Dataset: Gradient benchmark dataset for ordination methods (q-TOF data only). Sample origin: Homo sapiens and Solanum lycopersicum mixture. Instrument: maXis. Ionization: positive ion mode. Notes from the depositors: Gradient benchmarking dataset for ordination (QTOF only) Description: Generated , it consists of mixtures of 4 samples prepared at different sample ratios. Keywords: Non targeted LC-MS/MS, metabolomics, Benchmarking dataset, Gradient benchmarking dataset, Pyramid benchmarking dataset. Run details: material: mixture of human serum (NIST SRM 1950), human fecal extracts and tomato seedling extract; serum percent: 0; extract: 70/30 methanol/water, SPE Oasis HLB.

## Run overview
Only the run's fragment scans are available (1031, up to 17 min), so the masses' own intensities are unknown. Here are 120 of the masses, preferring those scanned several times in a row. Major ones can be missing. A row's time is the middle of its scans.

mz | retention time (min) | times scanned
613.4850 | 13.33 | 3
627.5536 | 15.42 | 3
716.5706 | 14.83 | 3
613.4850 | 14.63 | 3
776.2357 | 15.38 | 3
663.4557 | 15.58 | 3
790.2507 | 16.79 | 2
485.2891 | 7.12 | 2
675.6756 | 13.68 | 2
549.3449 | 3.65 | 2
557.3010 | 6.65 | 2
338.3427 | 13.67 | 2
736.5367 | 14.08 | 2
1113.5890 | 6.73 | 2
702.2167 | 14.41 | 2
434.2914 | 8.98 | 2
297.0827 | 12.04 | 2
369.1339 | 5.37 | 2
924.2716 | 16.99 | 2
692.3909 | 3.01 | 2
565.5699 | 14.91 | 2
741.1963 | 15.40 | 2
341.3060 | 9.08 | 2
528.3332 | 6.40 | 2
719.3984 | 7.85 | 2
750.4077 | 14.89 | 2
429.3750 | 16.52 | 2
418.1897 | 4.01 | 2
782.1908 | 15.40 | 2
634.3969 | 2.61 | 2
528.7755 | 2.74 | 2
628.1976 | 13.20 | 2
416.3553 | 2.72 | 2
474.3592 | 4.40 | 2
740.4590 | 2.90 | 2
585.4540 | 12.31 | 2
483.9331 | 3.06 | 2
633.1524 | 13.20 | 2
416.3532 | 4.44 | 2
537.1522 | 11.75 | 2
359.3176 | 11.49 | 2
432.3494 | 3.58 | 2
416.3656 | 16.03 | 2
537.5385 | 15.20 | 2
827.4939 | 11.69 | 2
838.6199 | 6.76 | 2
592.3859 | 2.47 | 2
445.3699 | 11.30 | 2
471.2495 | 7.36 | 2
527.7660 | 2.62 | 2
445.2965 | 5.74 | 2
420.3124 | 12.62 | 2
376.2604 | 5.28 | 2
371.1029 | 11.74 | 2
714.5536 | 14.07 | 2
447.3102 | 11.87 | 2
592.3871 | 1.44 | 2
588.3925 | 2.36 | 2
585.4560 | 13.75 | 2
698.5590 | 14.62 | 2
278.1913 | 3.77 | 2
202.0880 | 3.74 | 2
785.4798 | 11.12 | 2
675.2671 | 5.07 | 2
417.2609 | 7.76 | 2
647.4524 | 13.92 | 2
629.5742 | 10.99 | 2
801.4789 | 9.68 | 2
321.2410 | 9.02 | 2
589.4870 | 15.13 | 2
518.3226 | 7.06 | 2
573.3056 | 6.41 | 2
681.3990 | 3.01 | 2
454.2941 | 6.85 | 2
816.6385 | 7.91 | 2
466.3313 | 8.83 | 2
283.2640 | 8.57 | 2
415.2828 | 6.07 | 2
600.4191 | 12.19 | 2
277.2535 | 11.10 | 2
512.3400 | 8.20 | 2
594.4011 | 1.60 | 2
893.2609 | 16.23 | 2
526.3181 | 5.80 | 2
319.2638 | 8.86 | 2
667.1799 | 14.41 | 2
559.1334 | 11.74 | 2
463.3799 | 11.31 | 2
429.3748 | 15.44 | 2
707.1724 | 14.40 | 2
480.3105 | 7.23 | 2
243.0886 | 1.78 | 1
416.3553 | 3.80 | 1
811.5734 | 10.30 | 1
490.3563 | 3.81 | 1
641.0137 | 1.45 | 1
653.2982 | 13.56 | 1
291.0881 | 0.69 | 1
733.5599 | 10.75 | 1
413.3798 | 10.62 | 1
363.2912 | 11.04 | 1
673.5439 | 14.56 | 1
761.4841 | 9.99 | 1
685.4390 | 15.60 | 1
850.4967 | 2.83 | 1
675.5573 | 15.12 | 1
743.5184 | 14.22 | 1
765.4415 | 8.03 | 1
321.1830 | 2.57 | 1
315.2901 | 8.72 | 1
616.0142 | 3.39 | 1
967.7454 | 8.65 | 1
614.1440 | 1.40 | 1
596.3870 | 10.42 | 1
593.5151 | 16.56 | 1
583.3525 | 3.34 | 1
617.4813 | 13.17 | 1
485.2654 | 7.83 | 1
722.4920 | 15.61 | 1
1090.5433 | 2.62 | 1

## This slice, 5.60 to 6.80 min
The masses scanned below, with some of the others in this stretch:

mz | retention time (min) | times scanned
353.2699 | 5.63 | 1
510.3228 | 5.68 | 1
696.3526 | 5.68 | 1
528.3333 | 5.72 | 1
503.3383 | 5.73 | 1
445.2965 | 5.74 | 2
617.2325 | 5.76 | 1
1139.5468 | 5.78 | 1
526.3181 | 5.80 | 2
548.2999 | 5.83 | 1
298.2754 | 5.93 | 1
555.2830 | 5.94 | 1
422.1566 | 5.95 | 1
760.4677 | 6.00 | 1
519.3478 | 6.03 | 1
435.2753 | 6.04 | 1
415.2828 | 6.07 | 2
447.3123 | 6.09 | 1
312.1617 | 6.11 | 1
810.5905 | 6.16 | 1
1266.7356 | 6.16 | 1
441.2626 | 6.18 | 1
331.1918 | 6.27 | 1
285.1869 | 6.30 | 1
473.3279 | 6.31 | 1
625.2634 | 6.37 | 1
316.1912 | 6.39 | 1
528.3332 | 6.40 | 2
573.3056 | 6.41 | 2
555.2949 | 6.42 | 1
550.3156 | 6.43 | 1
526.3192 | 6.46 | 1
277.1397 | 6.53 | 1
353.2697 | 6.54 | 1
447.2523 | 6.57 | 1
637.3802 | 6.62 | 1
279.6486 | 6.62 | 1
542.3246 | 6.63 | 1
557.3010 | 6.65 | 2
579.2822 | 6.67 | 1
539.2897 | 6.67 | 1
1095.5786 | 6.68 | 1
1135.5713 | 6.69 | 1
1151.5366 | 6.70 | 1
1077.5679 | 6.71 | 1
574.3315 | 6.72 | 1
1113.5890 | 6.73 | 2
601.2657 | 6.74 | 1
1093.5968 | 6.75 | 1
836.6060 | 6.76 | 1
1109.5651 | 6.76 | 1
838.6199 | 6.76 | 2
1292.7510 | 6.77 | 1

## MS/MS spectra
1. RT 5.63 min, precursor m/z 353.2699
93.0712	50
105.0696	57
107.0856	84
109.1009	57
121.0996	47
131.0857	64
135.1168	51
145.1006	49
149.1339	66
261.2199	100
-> Composition C21H37O4+; not identified further. This scan alone may not settle the call.

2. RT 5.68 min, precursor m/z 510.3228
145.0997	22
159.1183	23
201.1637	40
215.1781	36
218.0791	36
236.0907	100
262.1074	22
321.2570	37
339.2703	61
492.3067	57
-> Tentative composition C31H44NO5+. This ion alone may not settle the call.

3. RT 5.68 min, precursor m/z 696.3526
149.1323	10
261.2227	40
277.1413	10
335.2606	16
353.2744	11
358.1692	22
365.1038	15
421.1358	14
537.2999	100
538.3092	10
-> Tentative composition C38H46N7O6+.
Peak formulas, by exact mass: 358.1692 C23H22N2O2+•; 335.2606 C24H33N+•; 277.1413 C12H17N6O2+; 261.2227 C18H29O+; 149.1323 C11H17+
Possible structures for C38H45N7O6 [M+H]+ (probability): CCCC(=O)NCCCCc1ncc(-c2ccc3cc(-c4ccc5nc(C6COCCN6C(=O)C(NC(=O)OC)C(C)O)[nH]c5c4)ccc3c2)[nH]1: 0.14; other: 0.86

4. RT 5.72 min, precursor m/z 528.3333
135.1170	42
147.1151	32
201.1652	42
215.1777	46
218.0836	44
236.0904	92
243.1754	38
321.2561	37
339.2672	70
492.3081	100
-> Tentative composition C31H46NO6+. This spectrum alone may not be enough to confirm it.

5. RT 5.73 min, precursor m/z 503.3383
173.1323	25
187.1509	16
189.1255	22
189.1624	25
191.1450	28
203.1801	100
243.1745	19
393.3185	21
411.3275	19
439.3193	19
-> Tentative composition C30H47O6+. This scan alone may not settle the call.
Peak formulas, by exact mass: 439.3193 C29H43O3+ (loss of CH2O2 + H2O); 411.3275 C28H43O2+ (loss of C2H4O4); 243.1745 C17H23O+; 203.1801 C15H23+; 173.1323 C13H17+
Possible structures for C30H46O6 [M+H]+ (probability): Medicagenic acid, CC1(C)CCC2(C(=O)O)CCC3(C)C(=CCC4C5(C)CC(O)C(O)C(C)(C(=O)O)C5CCC43C)C2C1: 0.19; 3,4-Secocucurbita-4,24-diene-3,26,29-trioic acid, CC(=CCCC(C)C1CCC2(C)C3CCC(=C(C)C(=O)O)C(CCC(=O)O)C3(C)CCC12C)C(=O)O: 0.06; other: 0.75

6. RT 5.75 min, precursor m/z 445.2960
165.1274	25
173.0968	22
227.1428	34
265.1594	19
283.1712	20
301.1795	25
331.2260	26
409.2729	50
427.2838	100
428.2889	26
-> C27H41O5+; most likely C27H40O5 as [M+H]+. No structure assigned.
Peak formulas, by exact mass: 427.2838 C27H39O4+ (loss of H2O); 409.2729 C27H37O3+ (loss of 2 H2O); 331.2260 C21H31O3+ (loss of C6H10O2); 301.1795 C19H25O3+ (loss of C8H16O2); 227.1428 C16H19O+; 173.0968 C12H13O+; 165.1274 C11H17O+
Possible structures for C27H40O5 [M+H]+ (probability): CC1CCC2(OC1)OC1CC3C4CCC5=CC(O)C(O)CC5(C)C4CC(=O)C3(C)C1C2C: 0.10; CC1CCC2(OC1)OC1CC3C4CCC5CC(=O)CCC5(C)C4CC(=O)C3(C)C1(O)C2C: 0.05; other: 0.85

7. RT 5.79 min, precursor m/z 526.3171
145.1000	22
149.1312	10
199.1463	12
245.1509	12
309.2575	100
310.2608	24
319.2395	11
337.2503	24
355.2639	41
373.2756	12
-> No confident formula. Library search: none.

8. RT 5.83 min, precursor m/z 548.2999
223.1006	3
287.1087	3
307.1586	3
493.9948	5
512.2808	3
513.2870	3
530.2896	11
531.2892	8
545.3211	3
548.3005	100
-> Tentative composition C33H42NO6+. This scan alone may not settle the call.

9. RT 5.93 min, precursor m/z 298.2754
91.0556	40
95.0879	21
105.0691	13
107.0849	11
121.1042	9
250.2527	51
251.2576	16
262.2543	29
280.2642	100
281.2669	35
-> Tentatively the lipid SPB 18:2;O2 (C18H35NO2, [M+H]+). This scan alone may not settle the call.
Peak formulas, by exact mass: 280.2642 C18H34NO+ (loss of H2O); 262.2543 C18H32N+ (loss of 2 H2O); 250.2527 C17H32N+ (loss of CH4O2); 107.0849 C8H11+; 105.0691 C8H9+

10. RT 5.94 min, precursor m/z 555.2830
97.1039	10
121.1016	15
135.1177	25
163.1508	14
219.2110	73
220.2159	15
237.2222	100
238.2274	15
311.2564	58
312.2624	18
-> Fragments with one fitting formula: 135.1177 C10H15+, 121.1016 C9H13+. No confident formula. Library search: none.

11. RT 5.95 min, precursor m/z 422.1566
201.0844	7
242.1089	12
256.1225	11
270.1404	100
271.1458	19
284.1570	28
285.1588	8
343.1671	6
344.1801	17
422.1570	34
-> [M+H]+ of C20H24FN3O4S; a weak lead is CC(C)c1nc(N(C)S(C)(=O)=O)nc(-c2ccc(F)cc2)c1C=CC1OCCO1 or something close to it.
Peak formulas, by exact mass: 422.1570 precursor; 343.1671 C19H23N2O4+ (loss of CH2FNS); 284.1570 C17H19FN3+ (loss of C3H6O4S); 270.1404 C16H17FN3+ (loss of C4H8O4S); 256.1225 C12H17FN2O3+•; 242.1089 C14H13FN3+ (loss of C6H12O4S)

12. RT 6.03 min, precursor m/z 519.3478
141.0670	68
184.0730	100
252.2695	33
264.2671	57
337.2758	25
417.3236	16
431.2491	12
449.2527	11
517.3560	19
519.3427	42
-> No confident formula. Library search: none.

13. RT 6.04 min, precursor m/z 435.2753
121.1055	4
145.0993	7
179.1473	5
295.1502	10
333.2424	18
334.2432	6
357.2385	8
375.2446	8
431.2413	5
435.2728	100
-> Tentative composition C25H39O6+.

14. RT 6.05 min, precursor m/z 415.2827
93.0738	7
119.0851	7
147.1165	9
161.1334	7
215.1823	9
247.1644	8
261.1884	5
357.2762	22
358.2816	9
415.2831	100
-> [M+Na]+ of C24H40O4; a weak lead is ChenoDeoxyCholic acid, CC(CCC(=O)O)C1CCC2C3C(O)CC4CC(O)CCC4(C)C3CCC12C or something close to it.

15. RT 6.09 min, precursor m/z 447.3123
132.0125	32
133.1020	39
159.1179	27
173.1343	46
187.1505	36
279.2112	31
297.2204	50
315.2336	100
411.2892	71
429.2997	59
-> Tentative composition C27H43O5+. This ion alone may not settle the call.
Peak formulas, by exact mass: 429.2997 C27H41O4+ (loss of H2O); 411.2892 C27H39O3+ (loss of 2 H2O); 315.2336 C21H31O2+ (loss of C6H12O3); 297.2204 C21H29O+ (loss of C6H14O4); 159.1179 C12H15+; 133.1020 C10H13+

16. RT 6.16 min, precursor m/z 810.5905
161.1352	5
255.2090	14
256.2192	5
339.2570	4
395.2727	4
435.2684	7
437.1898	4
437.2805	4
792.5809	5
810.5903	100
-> No confident formula. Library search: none.

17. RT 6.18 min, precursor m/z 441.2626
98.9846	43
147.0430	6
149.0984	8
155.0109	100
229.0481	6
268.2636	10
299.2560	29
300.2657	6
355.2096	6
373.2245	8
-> Tentative composition C20H42O8P+.
Peak formulas, by exact mass: 229.0481 C6H14O7P+; 155.0109 C3H8O5P+; 98.9846 H4O4P+
Possible structures for C20H41O8P [M+H]+ (probability): CCCCCCCCCCCCCC(=O)OCC(O)COP(=O)(O)OCC(C)O: 0.19; CCCCCCCCCCCCCCCC(=O)OC(COCO)COP(=O)(O)O: 0.11; [(2R)-2-hydroperoxy-3-phosphonooxypropyl] heptadecanoate, CCCCCCCCCCCCCCCCC(=O)OCC(COP(=O)(O)O)OO: 0.11; other: 0.59

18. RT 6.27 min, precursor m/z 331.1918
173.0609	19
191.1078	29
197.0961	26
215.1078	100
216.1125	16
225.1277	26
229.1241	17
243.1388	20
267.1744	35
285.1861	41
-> [M+H]+ of carnosol (C20H26O4); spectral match. CC(C)c1cc2c(c(O)c1O)C13CCCC(C)(C)C1CC2OC3=O.
Peak formulas, by exact mass: 285.1861 C19H25O2+ (loss of CH2O2); 267.1744 C19H23O+ (loss of CH2O2 + H2O); 243.1388 C16H19O2+ (loss of C4H8O2); 225.1277 C16H17O+ (loss of C4H10O3); 215.1078 C14H15O2+ (loss of C6H12O2); 197.0961 C14H13O+ (loss of C6H14O3); 191.1078 C12H15O2+ (loss of C8H12O2)

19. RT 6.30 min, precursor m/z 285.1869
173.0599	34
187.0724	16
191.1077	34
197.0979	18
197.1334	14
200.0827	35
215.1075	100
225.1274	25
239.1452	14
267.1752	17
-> Composition C19H25O2+; not identified further.
Peak formulas, by exact mass: 267.1752 C19H23O+ (loss of H2O); 225.1274 C16H17O+ (loss of C3H8O); 215.1075 C14H15O2+ (loss of C5H10); 200.0827 C13H12O2+•; 197.1334 C15H17+ (loss of C4H8O2); 191.1077 C12H15O2+ (loss of C7H10); 173.0599 C11H9O2+ (loss of C8H16)

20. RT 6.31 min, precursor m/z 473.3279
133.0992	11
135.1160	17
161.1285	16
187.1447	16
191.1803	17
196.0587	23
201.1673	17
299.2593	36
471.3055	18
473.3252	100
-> Tentative composition C29H45O5+.

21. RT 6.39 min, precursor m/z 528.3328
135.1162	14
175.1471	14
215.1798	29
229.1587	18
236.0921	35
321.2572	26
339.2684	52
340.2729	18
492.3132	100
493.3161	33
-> C31H46NO6+; most likely C31H45NO6 as [M+H]+. No structure assigned. Likely class: Steroids and steroid derivatives.
Peak formulas, by exact mass: 492.3132 C31H42NO4+ (loss of 2 H2O); 339.2684 C24H35O+ (loss of C7H11NO5); 321.2572 C24H33+; 236.0921 C12H14NO4+; 229.1587 C16H21O+; 215.1798 C16H23+; 135.1162 C10H15+
Possible structures for C31H45NO6 [M+H]+ (probability): CC(CCC(=O)Nc1ccc(O)c(C(=O)O)c1)C1CCC2C3CCC4CC(O)CCC4(C)C3CC(O)C12C (in silico): 0.18; CC(CCC(=O)Nc1ccc(O)c(C(=O)O)c1)C1CCC2C3C(O)CC4CC(O)CCC4(C)C3CCC12C: 0.06; other: 0.76

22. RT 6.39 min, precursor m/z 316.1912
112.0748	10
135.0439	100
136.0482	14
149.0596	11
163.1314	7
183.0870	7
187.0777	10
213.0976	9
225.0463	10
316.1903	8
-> C19H26NO3+; most likely C19H25NO3 as [M+H]+. No structure assigned.
Peak formulas, by exact mass: 316.1903 precursor; 149.0596 C9H9O2+ (loss of C10H17NO); 135.0439 C8H7O2+ (loss of C11H19NO); 112.0748 C6H10NO+

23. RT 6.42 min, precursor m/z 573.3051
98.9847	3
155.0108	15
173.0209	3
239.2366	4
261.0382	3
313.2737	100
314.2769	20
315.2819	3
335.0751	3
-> Probably LPI 16:0, C25H49O12P, as [M+H]+.
Peak formulas, by exact mass: 313.2737 C19H37O3+; 239.2366 C16H31O+; 155.0108 C3H8O5P+

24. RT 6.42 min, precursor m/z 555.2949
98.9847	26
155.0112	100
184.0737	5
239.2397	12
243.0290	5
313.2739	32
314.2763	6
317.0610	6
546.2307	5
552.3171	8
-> Elutes with scan 23, and the two masses fit one molecule, C25H49O12P, as [M+H]+ there and [M+H-H2O]+ here. Probably LPI 16:0, C25H49O12P, as [M+H-H2O]+. This scan alone may not settle the call.
Peak formulas, by exact mass: 313.2739 C19H37O3+; 243.0290 C13H7O5+; 155.0112 C3H8O5P+; 98.9847 H4O4P+

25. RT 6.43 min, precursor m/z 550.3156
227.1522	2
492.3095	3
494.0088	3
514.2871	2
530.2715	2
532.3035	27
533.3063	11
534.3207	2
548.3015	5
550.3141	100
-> Comes out with scan 21, and the two masses fit one molecule, C31H45NO6, as [M+H]+ there and [M+Na]+ here. So this ion is probably C31H45NNaO6+.
Peak formulas, by exact mass: 550.3141 precursor; 532.3035 C31H43NNaO5+ (loss of H2O)

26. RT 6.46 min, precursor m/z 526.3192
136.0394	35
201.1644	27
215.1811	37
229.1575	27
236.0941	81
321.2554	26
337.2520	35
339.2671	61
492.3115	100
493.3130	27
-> No confident formula. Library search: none.

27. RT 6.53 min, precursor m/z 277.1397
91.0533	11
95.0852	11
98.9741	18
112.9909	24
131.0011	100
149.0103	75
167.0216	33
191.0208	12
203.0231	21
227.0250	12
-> Reads as calcium adduct ion (CaC11H27NO2S+).

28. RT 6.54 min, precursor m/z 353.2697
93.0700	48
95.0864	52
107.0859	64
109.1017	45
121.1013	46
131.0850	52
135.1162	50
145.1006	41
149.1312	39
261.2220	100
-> Probably MG 18:3, C21H36O4, as [M+H]+.
Peak formulas, by exact mass: 261.2220 C18H29O+ (loss of C3H8O3); 145.1006 C11H13+; 135.1162 C10H15+; 131.0850 C10H11+; 121.1013 C9H13+; 109.1017 C8H13+; 107.0859 C8H11+; 95.0864 C7H11+; 93.0700 C7H9+

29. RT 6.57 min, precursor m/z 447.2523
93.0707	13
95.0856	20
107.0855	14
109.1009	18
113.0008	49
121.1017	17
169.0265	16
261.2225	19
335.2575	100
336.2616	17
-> C22H40O7P+; most likely C22H39O7P as [M+H]+. No structure assigned. Likely class: Glycerophospholipids.
Peak formulas, by exact mass: 335.2575 C21H35O3+ (loss of CH5O4P); 261.2225 C18H29O+ (loss of C4H11O6P); 169.0265 C4H10O5P+; 121.1017 C9H13+; 113.0008 CH6O4P+; 109.1009 C8H13+; 107.0855 C8H11+; 95.0856 C7H11+; 93.0707 C7H9+
Possible structures for C22H39O7P [M+H]+ (probability): CCC=CCC=CCC=CCCCCCCCC(=O)OCC(O)COP(=O)(O)OC (in silico): 0.11; CCC=CCC=CCC=CCCCCCCCC(=O)OC(CO)COP(=O)(O)OC (in silico): 0.04; other: 0.85

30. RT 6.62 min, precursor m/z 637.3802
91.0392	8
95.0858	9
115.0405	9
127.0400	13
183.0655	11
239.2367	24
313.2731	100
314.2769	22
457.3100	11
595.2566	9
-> Composition C31H57O13+; not identified further.
Peak formulas, by exact mass: 313.2731 C19H37O3+; 239.2367 C16H31O+; 183.0655 C9H11O4+; 127.0400 C6H7O3+; 95.0858 C7H11+; 91.0392 C3H7O3+
Possible structures for C31H56O13 [M+H]+ (probability): COC(=O)CCCCCCCC=CCCCCCCC(C)OC1OC(CO)C(O)C(O)C1OC1OC(CO)C(O)C(O)C1O: 0.19; COC(=O)CCCCCCCC=CCCCCCCCCOC1OC(CO)C(O)C(O)C1OC1OC(CO)C(O)C(O)C1O: 0.11; other: 0.70

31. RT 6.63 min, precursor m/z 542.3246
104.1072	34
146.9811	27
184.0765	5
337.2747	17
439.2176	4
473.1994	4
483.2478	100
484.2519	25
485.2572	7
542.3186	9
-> Composition C26H50NNaO7P+; not identified further.
Peak formulas, by exact mass: 542.3186 precursor; 483.2478 C23H41NaO7P+ (loss of C3H9N); 337.2747 C21H37O3+; 184.0765 C12H10NO+; 146.9811 C2H5NaO4P+; 104.1072 C5H14NO+

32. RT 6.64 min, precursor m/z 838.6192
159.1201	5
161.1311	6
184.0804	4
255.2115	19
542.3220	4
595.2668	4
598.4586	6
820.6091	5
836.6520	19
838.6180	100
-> Precursor loses H2O to 820.6091. No confident formula. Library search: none.

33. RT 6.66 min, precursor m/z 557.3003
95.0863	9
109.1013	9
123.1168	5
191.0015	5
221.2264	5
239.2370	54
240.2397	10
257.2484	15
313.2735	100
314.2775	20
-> Tentatively the lipid SQMG 16:0 (C25H48O11S, [M+H]+).
Peak formulas, by exact mass: 313.2735 C19H37O3+; 257.2484 C16H33O2+; 239.2370 C16H31O+; 221.2264 C16H29+; 191.0015 C6H7O5S+; 123.1168 C9H15+; 109.1013 C8H13+; 95.0863 C7H11+

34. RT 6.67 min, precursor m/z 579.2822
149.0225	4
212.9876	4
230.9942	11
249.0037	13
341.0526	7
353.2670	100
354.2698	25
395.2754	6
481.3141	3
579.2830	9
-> Comes out with scan 33, and the two masses fit one molecule, C25H48O11S, as [M+H]+ there and [M+Na]+ here. Tentatively the lipid SQMG 16:0 (C25H48O11S, [M+Na]+).
Peak formulas, by exact mass: 579.2830 precursor; 395.2754 C21H40NaO5+ (loss of C4H8O6S); 353.2670 C19H38NaO4+; 230.9942 C6H8NaO6S+

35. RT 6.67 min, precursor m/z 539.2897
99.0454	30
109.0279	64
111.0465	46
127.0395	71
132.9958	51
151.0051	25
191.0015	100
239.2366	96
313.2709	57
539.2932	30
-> Composition C25H47O10S+; not identified further. This ion alone may not settle the call.
Peak formulas, by exact mass: 539.2932 precursor; 239.2366 C16H31O+; 191.0015 C6H7O5S+; 132.9958 C4H5O3S+; 127.0395 C6H7O3+; 109.0279 C6H5O2+

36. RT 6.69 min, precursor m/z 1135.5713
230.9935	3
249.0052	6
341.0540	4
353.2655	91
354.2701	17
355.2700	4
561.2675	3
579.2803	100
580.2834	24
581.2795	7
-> Tentative composition C50H96NaO22S2+. Much of the strong signal is not assigned to this ion.

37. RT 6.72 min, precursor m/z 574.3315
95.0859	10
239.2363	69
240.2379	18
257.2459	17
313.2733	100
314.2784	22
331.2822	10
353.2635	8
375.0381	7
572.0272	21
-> Fragments with one fitting formula: 95.0859 C7H11+. No confident formula. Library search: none.

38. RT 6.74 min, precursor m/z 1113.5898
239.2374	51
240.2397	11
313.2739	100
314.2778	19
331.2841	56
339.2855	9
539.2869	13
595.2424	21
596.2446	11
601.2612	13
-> Tentatively the lipid SQMG 16:0 (C25H48O11S, [2M+H]+). This ion alone may not settle the call.
Peak formulas, by exact mass: 331.2841 C19H39O4+; 313.2739 C19H37O3+; 239.2374 C16H31O+

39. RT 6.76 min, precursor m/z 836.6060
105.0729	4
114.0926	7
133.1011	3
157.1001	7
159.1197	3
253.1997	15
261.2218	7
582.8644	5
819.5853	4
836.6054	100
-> Fragments with one fitting formula: 133.1011 C10H13+. No confident formula. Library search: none.

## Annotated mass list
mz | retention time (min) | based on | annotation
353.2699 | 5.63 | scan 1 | probably C21H37O4+
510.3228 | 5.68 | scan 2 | tentatively C31H44NO5+
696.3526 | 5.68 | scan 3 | tentatively C38H46N7O6+
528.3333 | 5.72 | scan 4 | tentatively C31H46NO6+
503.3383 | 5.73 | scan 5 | tentatively C30H47O6+
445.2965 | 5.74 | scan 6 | probably C27H40O5 [M+H]+
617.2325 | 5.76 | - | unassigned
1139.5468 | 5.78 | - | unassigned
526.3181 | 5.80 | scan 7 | unassigned
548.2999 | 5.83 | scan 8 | tentatively C33H42NO6+
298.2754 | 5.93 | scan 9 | tentatively SPB 18:2;O2, C18H35NO2 [M+H]+
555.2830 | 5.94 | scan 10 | unassigned
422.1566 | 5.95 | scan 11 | tentatively CC(C)c1nc(N(C)S(C)(=O)=O)nc(-c2ccc(F)cc2)c1C=CC1OCCO1 or an isomer, C20H24FN3O4S [M+H]+
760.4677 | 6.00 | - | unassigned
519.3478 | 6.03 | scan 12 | unassigned
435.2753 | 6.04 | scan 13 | tentatively C25H39O6+
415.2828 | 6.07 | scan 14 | tentatively ChenoDeoxyCholic acid or an isomer, C24H40O4 [M+Na]+
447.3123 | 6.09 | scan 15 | tentatively C27H43O5+
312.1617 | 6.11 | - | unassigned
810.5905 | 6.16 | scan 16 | unassigned
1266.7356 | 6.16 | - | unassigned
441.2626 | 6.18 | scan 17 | tentatively C20H42O8P+
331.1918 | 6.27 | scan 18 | putatively carnosol, C20H26O4 [M+H]+
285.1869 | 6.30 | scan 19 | C19H25O2+
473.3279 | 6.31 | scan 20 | tentatively C29H45O5+
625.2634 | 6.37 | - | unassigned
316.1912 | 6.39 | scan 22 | probably C19H25NO3 [M+H]+
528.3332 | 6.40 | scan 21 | probably C31H45NO6 [M+H]+
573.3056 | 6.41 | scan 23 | likely LPI 16:0, C25H49O12P [M+H]+
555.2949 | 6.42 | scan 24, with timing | probably [M+H-H2O]+ of the molecule that gives 573.3056 (likely LPI 16:0)
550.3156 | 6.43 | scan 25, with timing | probably [M+Na]+ of the molecule that gives 528.3332 (C31H45NO6)
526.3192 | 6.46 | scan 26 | unassigned
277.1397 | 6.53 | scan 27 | probably a calcium adduct ion
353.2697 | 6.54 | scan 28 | likely MG 18:3, C21H36O4 [M+H]+
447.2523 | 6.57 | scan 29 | probably C22H39O7P [M+H]+
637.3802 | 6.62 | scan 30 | C31H57O13+
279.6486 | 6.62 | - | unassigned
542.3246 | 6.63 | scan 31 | C26H50NNaO7P+
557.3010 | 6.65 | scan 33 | tentatively SQMG 16:0, C25H48O11S [M+H]+
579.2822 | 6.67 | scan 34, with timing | probably [M+Na]+ of the molecule that gives 557.3010 (tentatively SQMG 16:0)
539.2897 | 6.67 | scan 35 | probably C25H47O10S+
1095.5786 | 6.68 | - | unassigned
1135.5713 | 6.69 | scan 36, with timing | probably [2M+Na]+ of the molecule that gives 1113.5890 (tentatively SQMG 16:0)
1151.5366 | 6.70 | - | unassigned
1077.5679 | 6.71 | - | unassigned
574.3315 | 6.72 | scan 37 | unassigned
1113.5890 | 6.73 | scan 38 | tentatively SQMG 16:0, C25H48O11S [2M+H]+
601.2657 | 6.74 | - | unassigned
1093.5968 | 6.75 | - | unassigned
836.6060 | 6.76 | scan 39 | unassigned
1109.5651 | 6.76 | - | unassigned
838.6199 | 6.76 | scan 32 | unassigned
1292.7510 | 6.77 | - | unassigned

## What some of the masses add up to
- At 6.40 min, 2 masses probably come from one molecule, C31H45NO6: 528.3332 [M+H]+ and 550.3156 [M+Na]+.
- At 6.41 min, 2 masses probably come from one molecule, likely LPI 16:0 (C25H49O12P): 573.3056 [M+H]+ and 555.2949 [M+H-H2O]+.
- At 6.65 min, 2 masses probably come from one molecule, tentatively SQMG 16:0 (C25H48O11S): 557.3010 [M+H]+ and 579.2822 [M+Na]+.
- At 6.73 min, 2 masses probably come from one molecule, tentatively SQMG 16:0 (C25H48O11S): 1113.5890 [2M+H]+ and 1135.5713 [2M+Na]+.